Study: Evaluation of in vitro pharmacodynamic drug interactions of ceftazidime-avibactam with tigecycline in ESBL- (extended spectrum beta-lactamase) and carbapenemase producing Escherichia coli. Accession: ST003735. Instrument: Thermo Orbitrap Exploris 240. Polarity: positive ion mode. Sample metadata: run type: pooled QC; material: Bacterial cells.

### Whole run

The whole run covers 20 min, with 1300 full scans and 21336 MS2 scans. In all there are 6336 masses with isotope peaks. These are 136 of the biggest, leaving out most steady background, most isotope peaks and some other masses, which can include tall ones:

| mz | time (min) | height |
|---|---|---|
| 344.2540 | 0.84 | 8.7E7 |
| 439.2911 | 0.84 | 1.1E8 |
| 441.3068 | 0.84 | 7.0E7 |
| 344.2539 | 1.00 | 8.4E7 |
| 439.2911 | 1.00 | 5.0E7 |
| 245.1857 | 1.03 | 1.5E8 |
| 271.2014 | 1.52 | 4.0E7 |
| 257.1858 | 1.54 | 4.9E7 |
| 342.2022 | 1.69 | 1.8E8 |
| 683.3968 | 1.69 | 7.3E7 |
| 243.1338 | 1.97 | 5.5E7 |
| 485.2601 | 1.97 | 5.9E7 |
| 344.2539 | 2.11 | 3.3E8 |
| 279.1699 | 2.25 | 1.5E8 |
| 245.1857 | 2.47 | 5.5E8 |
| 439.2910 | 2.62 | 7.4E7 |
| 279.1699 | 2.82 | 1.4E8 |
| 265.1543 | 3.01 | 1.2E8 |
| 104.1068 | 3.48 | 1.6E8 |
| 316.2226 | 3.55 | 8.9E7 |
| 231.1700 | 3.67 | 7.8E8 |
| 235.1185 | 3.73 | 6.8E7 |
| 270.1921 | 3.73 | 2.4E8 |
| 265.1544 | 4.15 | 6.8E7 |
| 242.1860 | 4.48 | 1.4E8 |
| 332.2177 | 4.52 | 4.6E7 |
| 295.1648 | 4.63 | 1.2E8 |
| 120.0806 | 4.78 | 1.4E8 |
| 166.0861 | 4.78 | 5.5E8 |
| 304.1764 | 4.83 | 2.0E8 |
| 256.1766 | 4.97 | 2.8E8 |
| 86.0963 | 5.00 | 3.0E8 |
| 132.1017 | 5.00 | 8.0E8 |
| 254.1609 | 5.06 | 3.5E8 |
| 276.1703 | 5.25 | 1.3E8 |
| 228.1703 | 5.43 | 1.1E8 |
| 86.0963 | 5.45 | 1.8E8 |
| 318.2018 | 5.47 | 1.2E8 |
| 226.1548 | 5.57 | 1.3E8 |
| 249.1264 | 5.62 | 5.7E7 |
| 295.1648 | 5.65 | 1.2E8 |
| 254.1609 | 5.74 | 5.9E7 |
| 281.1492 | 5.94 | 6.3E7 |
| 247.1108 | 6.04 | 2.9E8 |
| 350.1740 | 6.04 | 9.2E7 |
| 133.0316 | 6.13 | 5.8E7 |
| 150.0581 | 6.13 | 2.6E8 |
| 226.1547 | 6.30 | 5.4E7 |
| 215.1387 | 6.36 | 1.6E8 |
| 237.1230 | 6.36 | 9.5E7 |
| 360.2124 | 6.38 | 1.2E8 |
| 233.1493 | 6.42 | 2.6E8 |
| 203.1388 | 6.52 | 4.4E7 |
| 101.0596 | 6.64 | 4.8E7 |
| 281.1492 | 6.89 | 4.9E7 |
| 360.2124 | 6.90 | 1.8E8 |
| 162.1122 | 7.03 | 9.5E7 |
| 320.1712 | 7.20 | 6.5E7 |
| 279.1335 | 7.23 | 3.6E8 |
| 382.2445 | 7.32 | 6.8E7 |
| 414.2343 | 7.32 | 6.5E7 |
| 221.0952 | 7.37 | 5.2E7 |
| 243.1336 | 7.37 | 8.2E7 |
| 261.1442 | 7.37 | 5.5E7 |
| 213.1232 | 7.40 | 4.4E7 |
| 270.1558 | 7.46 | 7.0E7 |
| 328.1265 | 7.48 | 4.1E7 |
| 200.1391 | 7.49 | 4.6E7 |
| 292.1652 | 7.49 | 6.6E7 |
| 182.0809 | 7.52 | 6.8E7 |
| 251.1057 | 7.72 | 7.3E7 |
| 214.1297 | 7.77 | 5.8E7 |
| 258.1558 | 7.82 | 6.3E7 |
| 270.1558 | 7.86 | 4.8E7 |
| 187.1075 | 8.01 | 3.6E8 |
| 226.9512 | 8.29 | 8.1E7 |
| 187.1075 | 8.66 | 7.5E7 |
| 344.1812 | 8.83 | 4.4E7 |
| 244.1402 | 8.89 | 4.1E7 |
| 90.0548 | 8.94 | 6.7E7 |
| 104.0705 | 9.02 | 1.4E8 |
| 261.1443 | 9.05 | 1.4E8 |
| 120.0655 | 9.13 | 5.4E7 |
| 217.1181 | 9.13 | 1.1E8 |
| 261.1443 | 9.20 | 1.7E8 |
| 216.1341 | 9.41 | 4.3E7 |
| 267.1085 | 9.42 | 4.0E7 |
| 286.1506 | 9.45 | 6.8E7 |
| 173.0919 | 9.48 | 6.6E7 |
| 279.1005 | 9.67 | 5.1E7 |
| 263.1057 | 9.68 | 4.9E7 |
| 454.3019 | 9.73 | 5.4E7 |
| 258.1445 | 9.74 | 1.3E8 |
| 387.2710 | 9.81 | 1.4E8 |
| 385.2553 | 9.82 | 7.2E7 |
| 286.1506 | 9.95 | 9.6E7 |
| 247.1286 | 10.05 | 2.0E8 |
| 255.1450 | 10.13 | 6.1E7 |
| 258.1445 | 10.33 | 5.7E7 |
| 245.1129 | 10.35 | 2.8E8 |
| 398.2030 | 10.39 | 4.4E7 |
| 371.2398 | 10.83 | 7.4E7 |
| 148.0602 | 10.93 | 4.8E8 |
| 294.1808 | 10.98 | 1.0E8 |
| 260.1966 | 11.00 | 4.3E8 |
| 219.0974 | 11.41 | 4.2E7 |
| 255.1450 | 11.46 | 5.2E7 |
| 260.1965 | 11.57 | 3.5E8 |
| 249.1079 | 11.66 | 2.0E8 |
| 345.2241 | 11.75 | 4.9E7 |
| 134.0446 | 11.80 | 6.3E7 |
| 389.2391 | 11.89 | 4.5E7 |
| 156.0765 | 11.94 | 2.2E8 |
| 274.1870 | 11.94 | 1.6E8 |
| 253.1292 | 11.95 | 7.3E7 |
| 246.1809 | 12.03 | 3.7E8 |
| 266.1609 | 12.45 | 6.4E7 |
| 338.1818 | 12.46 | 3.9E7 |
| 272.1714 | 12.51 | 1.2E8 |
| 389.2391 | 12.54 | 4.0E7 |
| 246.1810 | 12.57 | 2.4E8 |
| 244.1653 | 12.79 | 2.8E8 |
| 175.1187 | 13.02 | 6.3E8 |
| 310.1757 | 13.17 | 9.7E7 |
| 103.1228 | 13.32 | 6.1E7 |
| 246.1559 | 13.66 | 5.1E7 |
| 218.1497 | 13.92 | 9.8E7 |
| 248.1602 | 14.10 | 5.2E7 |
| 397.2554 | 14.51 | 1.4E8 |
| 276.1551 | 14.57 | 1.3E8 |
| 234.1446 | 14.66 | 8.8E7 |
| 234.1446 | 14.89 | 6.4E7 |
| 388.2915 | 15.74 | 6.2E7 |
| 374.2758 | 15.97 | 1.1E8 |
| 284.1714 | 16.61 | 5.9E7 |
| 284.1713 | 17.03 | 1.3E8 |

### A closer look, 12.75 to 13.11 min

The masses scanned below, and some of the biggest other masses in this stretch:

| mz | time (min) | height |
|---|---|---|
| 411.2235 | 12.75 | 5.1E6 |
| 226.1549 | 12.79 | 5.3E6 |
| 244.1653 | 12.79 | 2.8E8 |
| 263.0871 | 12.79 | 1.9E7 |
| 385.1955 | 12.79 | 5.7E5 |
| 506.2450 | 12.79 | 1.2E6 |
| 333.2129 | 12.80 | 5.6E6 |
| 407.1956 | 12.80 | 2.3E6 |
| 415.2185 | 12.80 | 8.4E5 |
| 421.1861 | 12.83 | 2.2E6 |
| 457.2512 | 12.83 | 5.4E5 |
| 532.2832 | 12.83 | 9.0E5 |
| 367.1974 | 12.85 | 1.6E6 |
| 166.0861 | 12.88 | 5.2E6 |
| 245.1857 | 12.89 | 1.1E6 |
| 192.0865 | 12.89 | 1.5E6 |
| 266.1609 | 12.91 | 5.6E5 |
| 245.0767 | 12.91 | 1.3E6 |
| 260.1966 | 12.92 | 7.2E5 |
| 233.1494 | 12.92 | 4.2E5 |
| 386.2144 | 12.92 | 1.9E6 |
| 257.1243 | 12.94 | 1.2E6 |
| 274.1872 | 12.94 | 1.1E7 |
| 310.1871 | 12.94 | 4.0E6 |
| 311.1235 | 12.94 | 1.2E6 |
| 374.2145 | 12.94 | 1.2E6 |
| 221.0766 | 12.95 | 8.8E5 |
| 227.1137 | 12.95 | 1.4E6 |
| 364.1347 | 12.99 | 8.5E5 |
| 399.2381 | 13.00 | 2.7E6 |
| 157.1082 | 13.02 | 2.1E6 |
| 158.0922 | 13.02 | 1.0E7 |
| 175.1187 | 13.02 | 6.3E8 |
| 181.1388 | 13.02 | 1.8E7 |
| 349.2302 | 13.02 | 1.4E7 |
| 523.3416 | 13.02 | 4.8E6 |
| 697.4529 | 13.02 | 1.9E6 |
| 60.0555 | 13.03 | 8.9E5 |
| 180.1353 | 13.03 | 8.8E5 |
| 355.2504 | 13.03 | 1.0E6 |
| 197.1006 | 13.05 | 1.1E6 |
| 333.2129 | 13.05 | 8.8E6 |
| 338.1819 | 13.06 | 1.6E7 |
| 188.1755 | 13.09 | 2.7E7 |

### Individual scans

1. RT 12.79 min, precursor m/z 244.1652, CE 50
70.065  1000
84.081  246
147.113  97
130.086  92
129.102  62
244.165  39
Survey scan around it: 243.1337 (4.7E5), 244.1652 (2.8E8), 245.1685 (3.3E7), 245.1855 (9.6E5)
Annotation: [M+H]+ of C11H21N3O3; a weak lead is Lysylproline, NCCCCC(N)C(=O)N1CCCC1C(=O)O or something close to it. Class: Carboxylic acids and derivatives.
Ranked candidates for C11H21N3O3 [M+H]+: Lysylproline, NCCCCC(N)C(=O)N1CCCC1C(=O)O 0.17 | prolyllysine, NCCCCC(NC(=O)C1CCCN1)C(=O)O 0.14 | not listed 0.69
Annotated peaks: 244.165 = precursor | 147.113 = C6H15N2O2+ (loss of C5H7NO) | 130.086 = C6H12NO2+ | 129.102 = C6H13N2O+ | 84.081 = C5H10N+ | 70.065 = C4H8N+

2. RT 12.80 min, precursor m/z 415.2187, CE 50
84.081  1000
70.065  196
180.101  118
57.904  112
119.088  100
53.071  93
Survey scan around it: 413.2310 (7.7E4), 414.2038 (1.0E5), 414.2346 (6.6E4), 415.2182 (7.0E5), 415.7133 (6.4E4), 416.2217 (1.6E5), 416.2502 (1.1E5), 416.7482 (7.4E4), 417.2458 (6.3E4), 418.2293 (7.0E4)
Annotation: By mass alone: 84.081 C5H10N+, 70.065 C4H8N+. Tentative formulas, best first: C18H31N4O7+, score 0.14.

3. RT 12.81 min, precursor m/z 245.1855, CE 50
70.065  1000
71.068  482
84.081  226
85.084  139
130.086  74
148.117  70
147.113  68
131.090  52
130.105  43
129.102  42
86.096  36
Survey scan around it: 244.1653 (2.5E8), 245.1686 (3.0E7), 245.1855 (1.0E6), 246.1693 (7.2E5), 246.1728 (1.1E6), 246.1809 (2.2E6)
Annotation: Ion C12H25N2O3+, likely [M+H]+ of C12H24N2O3; structure open. Class: Carboxylic acids and derivatives. The spectrum may be mixed.
Ranked candidates for C12H24N2O3 [M+H]+: 6-amino-2-(hexanoylamino)hexanoic acid, CCCCCC(=O)NC(CCCCN)C(=O)O 0.11 | Ornithine-C7:0, CCCCCCC(=O)NC(CCCN)C(=O)O 0.05 | not listed 0.84
Annotated peaks: 147.113 = C6H15N2O2+ (loss of C6H10O) | 130.086 = C6H12NO2+ | 129.102 = C6H13N2O+ | 84.081 = C5H10N+ | 70.065 = C4H8N+

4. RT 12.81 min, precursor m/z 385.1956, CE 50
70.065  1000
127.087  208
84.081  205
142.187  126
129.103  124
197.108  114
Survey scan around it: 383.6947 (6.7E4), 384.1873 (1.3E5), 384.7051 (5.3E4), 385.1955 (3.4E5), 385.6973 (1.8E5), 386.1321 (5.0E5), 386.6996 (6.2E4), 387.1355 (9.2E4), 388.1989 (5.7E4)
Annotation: By mass alone: 127.087 C6H11N2O+, 84.081 C5H10N+, 70.065 C4H8N+.

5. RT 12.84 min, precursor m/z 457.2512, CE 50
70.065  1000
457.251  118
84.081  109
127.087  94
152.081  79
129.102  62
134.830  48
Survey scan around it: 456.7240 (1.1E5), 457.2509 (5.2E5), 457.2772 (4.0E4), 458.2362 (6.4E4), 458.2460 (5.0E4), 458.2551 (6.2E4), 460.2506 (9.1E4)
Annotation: Ion formula probably C18H33N8O6+.
Annotated peaks: 457.251 = precursor | 152.081 = C7H10N3O+ | 129.102 = C6H13N2O+ | 127.087 = C6H11N2O+ | 84.081 = C5H10N+ | 70.065 = C4H8N+

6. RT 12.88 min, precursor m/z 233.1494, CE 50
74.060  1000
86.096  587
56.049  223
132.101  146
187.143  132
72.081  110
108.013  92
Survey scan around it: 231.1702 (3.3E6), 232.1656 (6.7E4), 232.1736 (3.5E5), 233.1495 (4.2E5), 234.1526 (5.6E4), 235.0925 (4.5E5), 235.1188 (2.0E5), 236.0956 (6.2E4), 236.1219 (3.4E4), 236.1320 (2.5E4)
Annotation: Ion C10H21N2O4+, likely [M+H]+ of C10H20N2O4; structure open. Class: Carboxylic acids and derivatives.
Annotated peaks: 187.143 = C9H19N2O2+ (loss of CH2O2) | 132.101 = C6H14NO2+ | 86.096 = C5H12N+ | 74.060 = C3H8NO+ | 72.081 = C4H10N+ | 56.049 = C3H6N+

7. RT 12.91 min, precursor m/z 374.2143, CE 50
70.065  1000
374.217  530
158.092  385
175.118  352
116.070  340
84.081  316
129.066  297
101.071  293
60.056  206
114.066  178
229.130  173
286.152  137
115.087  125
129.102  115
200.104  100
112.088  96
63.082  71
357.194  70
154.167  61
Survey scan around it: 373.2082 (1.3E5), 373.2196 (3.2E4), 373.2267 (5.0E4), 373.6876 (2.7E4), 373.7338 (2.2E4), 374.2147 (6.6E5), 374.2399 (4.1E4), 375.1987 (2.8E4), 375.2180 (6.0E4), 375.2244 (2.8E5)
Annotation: By mass alone: 158.092 C6H12N3O2+, 129.102 C6H13N2O+, 129.066 C5H9N2O2+, 116.070 C5H10NO2+, 114.066 C4H8N3O+, 101.071 C4H9N2O+, 84.081 C5H10N+, 70.065 C4H8N+.

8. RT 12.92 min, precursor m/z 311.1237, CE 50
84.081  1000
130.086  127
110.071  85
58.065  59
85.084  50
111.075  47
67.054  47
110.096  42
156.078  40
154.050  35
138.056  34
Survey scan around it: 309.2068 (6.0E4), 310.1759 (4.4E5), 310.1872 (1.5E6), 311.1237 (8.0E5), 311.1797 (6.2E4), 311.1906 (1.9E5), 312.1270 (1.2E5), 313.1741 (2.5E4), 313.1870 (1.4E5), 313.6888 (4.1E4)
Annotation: Tentative formulas, best first: C14H19N2O6+, score 0.73. Top candidate: [M+H]+ of C14H18N2O6. Under C14H19N2O6+: assigned product ions: 130.086 C6H12NO2+, 110.096 C7H12N+, 84.081 C5H10N+, 67.054 C5H7+, 58.065 C3H8N+.

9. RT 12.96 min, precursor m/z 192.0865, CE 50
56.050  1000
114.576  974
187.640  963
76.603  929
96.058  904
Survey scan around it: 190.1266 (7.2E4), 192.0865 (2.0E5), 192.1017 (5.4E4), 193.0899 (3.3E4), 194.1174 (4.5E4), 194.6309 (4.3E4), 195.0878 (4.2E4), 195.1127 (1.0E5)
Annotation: Ion formula C7H14NO5+; adduct and structure open. A better scan would help confirm this. Some main peaks are unassigned, so the spectrum may be mixed.

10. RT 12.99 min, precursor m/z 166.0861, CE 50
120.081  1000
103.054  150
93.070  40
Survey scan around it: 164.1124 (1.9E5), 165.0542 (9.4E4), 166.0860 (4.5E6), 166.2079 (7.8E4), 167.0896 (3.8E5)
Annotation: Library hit: Phenylalanine; C9H11NO2; [M+H]+; NC(Cc1ccccc1)C(=O)O. Belongs to Carboxylic acids and derivatives.
Annotated peaks: 120.081 = C8H10N+ (loss of CH2O2) | 103.054 = C8H7+ (loss of CH5NO2) | 93.070 = C7H9+ (loss of C2H3NO2)

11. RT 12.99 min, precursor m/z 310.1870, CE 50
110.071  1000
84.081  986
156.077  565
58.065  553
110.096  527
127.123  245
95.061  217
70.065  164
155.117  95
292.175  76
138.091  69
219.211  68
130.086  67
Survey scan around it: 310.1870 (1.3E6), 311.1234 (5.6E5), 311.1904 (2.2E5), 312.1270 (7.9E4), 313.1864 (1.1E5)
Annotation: Level 4: C14H23N5O3 | [M+H]+.
Annotated peaks: 156.077 = C6H10N3O2+ | 155.117 = C8H15N2O+ | 138.091 = C8H12NO+ | 130.086 = C6H12NO2+ | 127.123 = C7H15N2+ | 110.096 = C7H12N+ | 110.071 = C5H8N3+ | 95.061 = C5H7N2+ | 84.081 = C5H10N+ | 70.065 = C4H8N+ | 58.065 = C3H8N+

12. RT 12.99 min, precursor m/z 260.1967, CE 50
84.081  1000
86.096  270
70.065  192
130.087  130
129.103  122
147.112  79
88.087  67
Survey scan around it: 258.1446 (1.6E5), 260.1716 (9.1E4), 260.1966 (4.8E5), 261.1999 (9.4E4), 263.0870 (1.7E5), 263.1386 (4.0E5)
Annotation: Ion C12H26N3O3+, likely [M+H]+ of C12H25N3O3; structure open. Class: Carboxylic acids and derivatives.
Annotated peaks: 147.112 = C6H15N2O2+ | 130.087 = C6H12NO2+ | 129.103 = C6H13N2O+ | 88.087 = C3H10N3+ | 86.096 = C5H12N+ | 84.081 = C5H10N+ | 70.065 = C4H8N+

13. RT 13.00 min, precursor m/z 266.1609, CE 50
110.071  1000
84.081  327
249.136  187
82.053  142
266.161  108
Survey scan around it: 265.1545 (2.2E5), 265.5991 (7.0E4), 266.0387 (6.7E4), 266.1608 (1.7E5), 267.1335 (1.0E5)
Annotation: Ion formula C12H20N5O2+; adduct and structure open. This ion alone may not settle the call.
Annotated peaks: 266.161 = precursor | 110.071 = C5H8N3+ | 84.081 = C5H10N+

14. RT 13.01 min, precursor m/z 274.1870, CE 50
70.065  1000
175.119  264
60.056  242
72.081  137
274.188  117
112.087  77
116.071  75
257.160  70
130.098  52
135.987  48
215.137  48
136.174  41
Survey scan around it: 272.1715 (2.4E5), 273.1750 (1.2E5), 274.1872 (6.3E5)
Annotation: Ion C11H24N5O3+, likely [M+H]+ of C11H23N5O3; structure open. Class: Carboxylic acids and derivatives.
Ranked candidates for C11H23N5O3 [M+H]+: Arg-Val, CC(C)C(NC(=O)C(N)CCCNC(=N)N)C(=O)O 0.10 | not listed 0.90
Annotated peaks: 274.188 = precursor | 257.160 = C11H21N4O3+ (loss of NH3) | 175.119 = C6H15N4O2+ (loss of C5H9NO) | 130.098 = C5H12N3O+ | 116.071 = C5H10NO2+ | 112.087 = C5H10N3+ | 72.081 = C4H10N+ | 70.065 = C4H8N+

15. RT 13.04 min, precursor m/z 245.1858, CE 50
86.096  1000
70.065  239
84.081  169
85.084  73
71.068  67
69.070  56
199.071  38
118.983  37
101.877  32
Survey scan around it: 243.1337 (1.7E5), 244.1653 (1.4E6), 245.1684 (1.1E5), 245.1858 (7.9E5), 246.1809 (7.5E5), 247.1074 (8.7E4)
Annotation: Ion C12H25N2O3+, likely [M+H]+ of C12H24N2O3; structure open. Class: Carboxylic acids and derivatives.
Annotated peaks: 86.096 = C5H12N+ | 84.081 = C5H10N+ | 70.065 = C4H8N+ | 69.070 = C5H9+

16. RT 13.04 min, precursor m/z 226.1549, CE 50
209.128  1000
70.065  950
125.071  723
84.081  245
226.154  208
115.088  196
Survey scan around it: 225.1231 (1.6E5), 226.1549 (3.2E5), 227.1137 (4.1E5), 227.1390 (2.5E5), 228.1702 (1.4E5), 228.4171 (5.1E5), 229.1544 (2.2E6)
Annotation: Ion C11H20N3O2+, likely [M+H]+ of C11H19N3O2; structure open. Class: Carboxylic acids and derivatives.
Annotated peaks: 226.154 = precursor | 209.128 = C11H17N2O2+ (loss of NH3) | 125.071 = C6H9N2O+ | 84.081 = C5H10N+ | 70.065 = C4H8N+

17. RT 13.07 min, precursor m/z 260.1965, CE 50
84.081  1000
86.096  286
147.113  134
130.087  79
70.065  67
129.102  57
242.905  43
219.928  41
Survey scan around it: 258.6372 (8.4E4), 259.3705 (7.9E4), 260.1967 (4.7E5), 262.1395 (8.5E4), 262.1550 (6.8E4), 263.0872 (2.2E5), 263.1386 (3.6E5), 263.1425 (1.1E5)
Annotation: Ion C12H26N3O3+, likely [M+H]+ of C12H25N3O3; structure open. Class: Carboxylic acids and derivatives.
Annotated peaks: 147.113 = C6H15N2O2+ | 130.087 = C6H12NO2+ | 129.102 = C6H13N2O+ | 86.096 = C5H12N+ | 84.081 = C5H10N+ | 70.065 = C4H8N+

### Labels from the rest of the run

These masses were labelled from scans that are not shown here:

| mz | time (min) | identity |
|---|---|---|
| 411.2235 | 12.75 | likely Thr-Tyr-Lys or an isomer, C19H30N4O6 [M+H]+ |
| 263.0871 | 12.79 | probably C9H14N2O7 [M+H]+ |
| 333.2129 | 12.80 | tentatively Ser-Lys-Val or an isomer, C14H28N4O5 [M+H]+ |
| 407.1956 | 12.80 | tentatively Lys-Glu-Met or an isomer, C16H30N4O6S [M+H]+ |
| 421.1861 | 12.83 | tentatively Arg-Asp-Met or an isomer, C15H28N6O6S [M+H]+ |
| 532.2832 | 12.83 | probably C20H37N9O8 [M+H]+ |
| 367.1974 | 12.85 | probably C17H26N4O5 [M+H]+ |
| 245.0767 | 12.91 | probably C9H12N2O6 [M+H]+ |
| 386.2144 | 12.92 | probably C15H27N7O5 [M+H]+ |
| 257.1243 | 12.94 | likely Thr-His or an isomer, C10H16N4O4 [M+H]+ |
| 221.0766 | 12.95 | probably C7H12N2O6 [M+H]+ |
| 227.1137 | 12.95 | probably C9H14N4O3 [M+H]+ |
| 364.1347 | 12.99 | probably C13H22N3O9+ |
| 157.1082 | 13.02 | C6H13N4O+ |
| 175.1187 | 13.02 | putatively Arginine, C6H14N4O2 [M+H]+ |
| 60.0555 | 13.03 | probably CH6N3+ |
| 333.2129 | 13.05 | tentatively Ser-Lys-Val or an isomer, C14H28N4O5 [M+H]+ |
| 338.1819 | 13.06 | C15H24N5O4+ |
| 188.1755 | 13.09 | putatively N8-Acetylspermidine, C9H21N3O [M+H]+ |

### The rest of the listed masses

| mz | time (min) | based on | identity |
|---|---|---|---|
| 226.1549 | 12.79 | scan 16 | probably C11H19N3O2 [M+H]+ |
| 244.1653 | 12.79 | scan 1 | tentatively Lysylproline or an isomer, C11H21N3O3 [M+H]+ |
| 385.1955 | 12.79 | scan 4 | unassigned |
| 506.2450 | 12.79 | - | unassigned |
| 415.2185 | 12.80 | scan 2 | unassigned |
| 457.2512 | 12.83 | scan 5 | tentatively C18H33N8O6+ |
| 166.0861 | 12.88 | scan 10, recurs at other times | putatively Phenylalanine, C9H11NO2 [M+H]+ (perhaps background, or a peak's tail) |
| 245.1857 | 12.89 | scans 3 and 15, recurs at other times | probably C12H24N2O3 [M+H]+ (the spectrum may be mixed) (perhaps background, or a peak's tail) |
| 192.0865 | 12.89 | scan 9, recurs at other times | probably C7H14NO5+ (the spectrum may be mixed) (perhaps background, or a peak's tail) |
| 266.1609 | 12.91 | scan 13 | probably C12H20N5O2+ |
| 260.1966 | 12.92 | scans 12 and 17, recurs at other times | probably C12H25N3O3 [M+H]+ (perhaps background, or a peak's tail) |
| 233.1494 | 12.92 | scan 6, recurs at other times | probably C10H20N2O4 [M+H]+ (perhaps background, or a peak's tail) |
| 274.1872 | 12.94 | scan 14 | probably C11H23N5O3 [M+H]+ |
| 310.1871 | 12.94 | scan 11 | probably C14H23N5O3 [M+H]+ |
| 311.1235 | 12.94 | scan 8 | unassigned |
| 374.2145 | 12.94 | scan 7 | unassigned |
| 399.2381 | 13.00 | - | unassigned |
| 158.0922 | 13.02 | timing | probably [M+H-NH3]+ of the molecule that gives 175.1187 (putatively Arginine) |
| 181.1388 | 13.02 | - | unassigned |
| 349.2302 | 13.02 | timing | probably [2M+H]+ of the molecule that gives 175.1187 (putatively Arginine) |
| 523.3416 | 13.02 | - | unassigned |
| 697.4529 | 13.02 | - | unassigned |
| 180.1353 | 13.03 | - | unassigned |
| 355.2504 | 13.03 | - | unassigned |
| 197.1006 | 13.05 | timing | probably [M+Na]+ of the molecule that gives 175.1187 (putatively Arginine) |

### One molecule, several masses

- At 13.02 min, 4 masses probably come from one molecule, putatively Arginine (C6H14N4O2): 175.1187 [M+H]+, 197.1006 [M+Na]+, 349.2302 [2M+H]+ and 158.0922 [M+H-NH3]+.